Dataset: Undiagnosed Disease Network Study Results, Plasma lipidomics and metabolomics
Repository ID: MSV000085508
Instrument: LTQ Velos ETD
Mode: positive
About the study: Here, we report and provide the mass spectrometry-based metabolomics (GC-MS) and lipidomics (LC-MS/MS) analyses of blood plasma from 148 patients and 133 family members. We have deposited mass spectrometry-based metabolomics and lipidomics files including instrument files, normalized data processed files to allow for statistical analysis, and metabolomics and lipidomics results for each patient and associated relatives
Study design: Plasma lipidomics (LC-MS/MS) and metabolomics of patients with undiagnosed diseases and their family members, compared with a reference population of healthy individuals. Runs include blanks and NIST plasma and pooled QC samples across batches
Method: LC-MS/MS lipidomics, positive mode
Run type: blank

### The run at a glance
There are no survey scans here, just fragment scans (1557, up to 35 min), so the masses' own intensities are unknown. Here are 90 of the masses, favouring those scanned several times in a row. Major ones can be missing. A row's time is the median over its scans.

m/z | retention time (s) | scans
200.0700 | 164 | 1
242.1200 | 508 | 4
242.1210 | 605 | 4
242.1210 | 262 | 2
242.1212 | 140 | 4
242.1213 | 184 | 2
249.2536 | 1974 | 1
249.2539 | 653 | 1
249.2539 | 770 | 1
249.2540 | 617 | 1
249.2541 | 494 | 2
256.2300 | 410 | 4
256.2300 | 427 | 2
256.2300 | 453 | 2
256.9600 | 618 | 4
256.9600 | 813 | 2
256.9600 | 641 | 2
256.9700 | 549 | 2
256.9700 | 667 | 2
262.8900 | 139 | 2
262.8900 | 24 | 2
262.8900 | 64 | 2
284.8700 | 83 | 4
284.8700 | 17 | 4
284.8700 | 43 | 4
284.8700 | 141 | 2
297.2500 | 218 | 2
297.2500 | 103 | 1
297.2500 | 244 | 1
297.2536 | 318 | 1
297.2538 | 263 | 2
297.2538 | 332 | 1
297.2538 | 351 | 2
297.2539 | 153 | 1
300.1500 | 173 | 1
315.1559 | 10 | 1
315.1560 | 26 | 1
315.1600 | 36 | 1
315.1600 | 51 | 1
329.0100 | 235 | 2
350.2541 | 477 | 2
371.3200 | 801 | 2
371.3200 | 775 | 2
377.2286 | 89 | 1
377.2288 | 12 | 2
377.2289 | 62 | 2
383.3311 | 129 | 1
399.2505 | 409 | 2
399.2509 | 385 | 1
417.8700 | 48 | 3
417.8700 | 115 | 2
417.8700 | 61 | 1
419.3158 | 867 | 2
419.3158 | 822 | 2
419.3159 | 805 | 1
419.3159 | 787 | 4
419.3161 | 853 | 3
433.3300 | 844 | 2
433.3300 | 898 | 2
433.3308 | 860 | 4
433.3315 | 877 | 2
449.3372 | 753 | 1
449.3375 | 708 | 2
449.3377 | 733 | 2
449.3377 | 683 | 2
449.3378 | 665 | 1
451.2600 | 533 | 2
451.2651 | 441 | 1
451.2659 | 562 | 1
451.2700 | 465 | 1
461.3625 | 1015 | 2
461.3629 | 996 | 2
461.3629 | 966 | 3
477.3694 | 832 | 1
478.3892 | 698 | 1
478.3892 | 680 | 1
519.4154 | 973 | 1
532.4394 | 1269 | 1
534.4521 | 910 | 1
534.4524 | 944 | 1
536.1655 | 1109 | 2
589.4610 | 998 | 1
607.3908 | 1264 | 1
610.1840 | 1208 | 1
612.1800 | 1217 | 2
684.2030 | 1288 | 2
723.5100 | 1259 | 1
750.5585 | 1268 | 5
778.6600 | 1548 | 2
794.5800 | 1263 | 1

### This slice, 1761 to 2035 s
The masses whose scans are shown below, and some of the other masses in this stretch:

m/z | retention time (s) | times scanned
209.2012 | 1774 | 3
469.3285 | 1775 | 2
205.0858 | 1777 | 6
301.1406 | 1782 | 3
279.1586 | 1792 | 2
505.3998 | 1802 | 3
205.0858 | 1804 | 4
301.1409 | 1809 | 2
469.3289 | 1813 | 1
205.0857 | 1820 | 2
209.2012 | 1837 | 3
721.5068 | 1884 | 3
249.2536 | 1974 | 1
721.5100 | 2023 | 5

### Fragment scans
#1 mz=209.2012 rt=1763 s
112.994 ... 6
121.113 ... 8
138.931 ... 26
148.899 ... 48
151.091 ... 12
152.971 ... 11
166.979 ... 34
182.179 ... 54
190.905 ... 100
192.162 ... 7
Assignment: Tentative composition C13H25N2+. This scan alone may not settle the call. Some main peaks are unassigned, so the spectrum may be mixed.

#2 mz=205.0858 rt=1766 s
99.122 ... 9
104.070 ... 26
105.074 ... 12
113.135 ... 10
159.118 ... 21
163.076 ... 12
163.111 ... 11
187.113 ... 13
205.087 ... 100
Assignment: Tentative composition C12H13O3+. This scan alone may not settle the call.

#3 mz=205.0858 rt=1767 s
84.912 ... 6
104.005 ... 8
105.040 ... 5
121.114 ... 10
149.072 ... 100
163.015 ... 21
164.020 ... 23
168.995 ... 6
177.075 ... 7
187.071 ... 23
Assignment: Tentative composition C12H13O3+. This scan alone may not settle the call. Some main peaks are unassigned, so the spectrum may be mixed.

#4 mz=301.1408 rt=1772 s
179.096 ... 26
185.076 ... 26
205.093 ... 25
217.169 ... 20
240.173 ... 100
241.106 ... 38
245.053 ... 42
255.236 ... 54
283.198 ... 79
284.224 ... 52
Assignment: Tentative composition C16H22NaO4+. This scan alone may not settle the call. Some main peaks are unassigned, so the spectrum may be mixed.

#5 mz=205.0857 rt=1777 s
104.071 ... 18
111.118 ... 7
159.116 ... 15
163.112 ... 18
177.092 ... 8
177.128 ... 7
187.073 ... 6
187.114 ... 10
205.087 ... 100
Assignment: Tentative composition C12H13O3+. This scan alone may not settle the call.

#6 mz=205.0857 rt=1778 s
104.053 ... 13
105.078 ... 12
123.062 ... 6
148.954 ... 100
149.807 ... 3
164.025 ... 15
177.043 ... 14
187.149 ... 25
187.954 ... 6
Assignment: Tentative composition C12H13O3+. This scan alone may not settle the call. Some main peaks are unassigned, so the spectrum may be mixed.

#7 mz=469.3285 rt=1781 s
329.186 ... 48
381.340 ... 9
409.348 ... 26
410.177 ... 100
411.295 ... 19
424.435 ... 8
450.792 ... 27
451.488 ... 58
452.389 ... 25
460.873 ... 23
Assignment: Tentative composition C28H46NaO4+. Another ion of the same compound would help confirm this. Some main peaks are unassigned, so the spectrum may be mixed.

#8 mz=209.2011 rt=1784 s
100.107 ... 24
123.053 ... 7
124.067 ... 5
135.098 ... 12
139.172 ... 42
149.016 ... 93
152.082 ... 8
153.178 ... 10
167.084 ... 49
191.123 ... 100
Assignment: Ion formula C13H25N2+; adduct and structure open. This scan alone may not settle the call. Some main peaks are unassigned, so the spectrum may be mixed.

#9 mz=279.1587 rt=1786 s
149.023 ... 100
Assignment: C16H23O4+; most likely C16H22O4 as [M+H]+. No structure assigned. This scan alone may not settle the call. (p = 0.77).
Peak formulas, by exact mass: 149.023 C8H5O3+
Candidates for C16H22O4 [M+H]+, with the chance of each: Dibutyl phthalate, CCCCOC(=O)c1ccccc1C(=O)OCCCC 25% | Diisobutyl phthalate, CC(C)COC(=O)c1ccccc1C(=O)OCC(C)C 5% | Octyl hydrogen phthalate, CCCCCCCCOC(=O)c1ccccc1C(=O)O 5% | none of these 65%

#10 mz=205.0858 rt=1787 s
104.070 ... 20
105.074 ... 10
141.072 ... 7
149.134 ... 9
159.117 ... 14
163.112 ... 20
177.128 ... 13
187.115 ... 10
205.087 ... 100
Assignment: Ion formula C12H13O3+; adduct and structure open. This scan alone may not settle the call.

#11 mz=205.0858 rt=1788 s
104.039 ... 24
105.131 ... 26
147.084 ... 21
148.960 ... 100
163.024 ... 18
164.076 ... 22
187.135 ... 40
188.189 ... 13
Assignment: Ion formula C12H13O3+; adduct and structure open. This scan alone may not settle the call. Some main peaks are unassigned, so the spectrum may be mixed.

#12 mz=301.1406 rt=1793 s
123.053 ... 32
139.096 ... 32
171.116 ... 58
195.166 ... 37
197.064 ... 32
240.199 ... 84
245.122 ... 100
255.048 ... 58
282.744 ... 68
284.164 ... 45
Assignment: Tentative composition C16H22NaO4+. This scan alone may not settle the call. Some main peaks are unassigned, so the spectrum may be mixed.

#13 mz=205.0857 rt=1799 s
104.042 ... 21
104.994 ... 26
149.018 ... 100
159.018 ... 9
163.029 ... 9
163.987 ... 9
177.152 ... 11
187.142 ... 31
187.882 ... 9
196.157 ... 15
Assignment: Tentative composition C12H13O3+. This scan alone may not settle the call. Some main peaks are unassigned, so the spectrum may be mixed.

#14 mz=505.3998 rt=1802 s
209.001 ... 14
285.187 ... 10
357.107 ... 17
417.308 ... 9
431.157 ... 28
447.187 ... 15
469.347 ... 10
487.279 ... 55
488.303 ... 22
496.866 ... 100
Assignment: Tentative composition C30H53N2O4+. This scan alone may not settle the call. Some main peaks are unassigned, so the spectrum may be mixed.

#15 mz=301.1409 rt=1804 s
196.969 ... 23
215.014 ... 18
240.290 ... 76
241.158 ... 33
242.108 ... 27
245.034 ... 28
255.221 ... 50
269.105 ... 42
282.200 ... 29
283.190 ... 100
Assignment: Tentative composition C16H22NaO4+. This scan alone may not settle the call. Some main peaks are unassigned, so the spectrum may be mixed.

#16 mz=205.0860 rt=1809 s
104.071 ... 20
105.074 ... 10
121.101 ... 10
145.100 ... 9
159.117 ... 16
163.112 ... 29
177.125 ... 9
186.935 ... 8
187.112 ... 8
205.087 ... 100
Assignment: Tentative composition C12H13O3+. This scan alone may not settle the call.

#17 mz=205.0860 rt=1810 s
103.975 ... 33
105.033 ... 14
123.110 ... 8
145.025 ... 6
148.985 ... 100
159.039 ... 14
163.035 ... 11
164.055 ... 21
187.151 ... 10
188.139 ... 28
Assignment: Tentative composition C12H13O3+. This scan alone may not settle the call. Some main peaks are unassigned, so the spectrum may be mixed.

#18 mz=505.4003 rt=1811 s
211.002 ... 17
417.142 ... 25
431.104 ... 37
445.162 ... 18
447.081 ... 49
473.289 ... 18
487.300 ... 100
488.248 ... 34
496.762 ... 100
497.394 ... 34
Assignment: Tentative composition C30H53N2O4+. This scan alone may not settle the call. Some main peaks are unassigned, so the spectrum may be mixed.

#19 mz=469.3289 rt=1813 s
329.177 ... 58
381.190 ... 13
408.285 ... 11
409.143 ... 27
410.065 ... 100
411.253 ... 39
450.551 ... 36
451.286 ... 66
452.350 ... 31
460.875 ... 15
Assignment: Tentative composition C28H46NaO4+. Another ion of the same compound would help confirm this.

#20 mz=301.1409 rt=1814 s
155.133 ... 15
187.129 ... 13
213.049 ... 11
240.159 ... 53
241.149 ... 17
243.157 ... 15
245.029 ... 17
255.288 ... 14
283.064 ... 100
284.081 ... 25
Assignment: Tentative composition C16H22NaO4+. This scan alone may not settle the call. Some main peaks are unassigned, so the spectrum may be mixed.

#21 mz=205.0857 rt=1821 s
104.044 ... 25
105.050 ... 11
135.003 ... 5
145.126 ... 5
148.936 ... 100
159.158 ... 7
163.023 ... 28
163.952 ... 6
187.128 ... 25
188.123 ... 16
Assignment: Tentative composition C12H13O3+. This scan alone may not settle the call. Some main peaks are unassigned, so the spectrum may be mixed.

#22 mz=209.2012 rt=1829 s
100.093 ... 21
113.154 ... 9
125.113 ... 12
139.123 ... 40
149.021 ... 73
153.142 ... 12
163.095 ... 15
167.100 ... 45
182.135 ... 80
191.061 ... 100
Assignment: Tentative composition C13H25N2+. The call may need more than this one scan. Some main peaks are unassigned, so the spectrum may be mixed.

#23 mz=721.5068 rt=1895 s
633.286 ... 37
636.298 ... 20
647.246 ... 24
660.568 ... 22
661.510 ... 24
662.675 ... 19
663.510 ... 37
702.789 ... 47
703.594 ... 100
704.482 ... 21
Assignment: Precursor loses NH3 to 704.482.

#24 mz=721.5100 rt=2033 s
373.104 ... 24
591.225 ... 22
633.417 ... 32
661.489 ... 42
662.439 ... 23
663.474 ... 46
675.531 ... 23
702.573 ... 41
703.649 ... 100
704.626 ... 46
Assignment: Precursor loses C3H9N to 662.439, C2H4O2 to 661.489.

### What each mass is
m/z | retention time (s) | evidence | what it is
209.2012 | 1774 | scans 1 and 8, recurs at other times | tentatively C13H25N2+ (the spectrum may be mixed) (perhaps background, or a peak's tail)
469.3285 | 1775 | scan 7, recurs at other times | tentatively C28H46NaO4+ (the spectrum may be mixed) (perhaps background, or a peak's tail)
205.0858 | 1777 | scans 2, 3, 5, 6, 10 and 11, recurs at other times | tentatively C12H13O3+ (perhaps background, or a peak's tail)
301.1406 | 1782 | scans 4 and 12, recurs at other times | tentatively C16H22NaO4+ (the spectrum may be mixed) (perhaps background, or a peak's tail)
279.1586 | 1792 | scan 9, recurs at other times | probably C16H22O4 [M+H]+ (perhaps background, or a peak's tail)
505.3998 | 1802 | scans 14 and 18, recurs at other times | tentatively C30H53N2O4+ (the spectrum may be mixed) (perhaps background, or a peak's tail)
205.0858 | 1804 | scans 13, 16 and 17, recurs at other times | tentatively C12H13O3+ (the spectrum may be mixed) (perhaps background, or a peak's tail)
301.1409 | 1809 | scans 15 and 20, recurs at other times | tentatively C16H22NaO4+ (the spectrum may be mixed) (perhaps background, or a peak's tail)
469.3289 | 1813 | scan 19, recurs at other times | tentatively C28H46NaO4+ (perhaps background, or a peak's tail)
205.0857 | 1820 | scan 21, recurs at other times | tentatively C12H13O3+ (the spectrum may be mixed) (perhaps background, or a peak's tail)
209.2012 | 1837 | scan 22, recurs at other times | tentatively C13H25N2+ (the spectrum may be mixed) (perhaps background, or a peak's tail)
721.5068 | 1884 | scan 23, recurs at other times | no label (perhaps background, or a peak's tail)
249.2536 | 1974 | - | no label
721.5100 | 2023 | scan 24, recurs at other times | no label (perhaps background, or a peak's tail)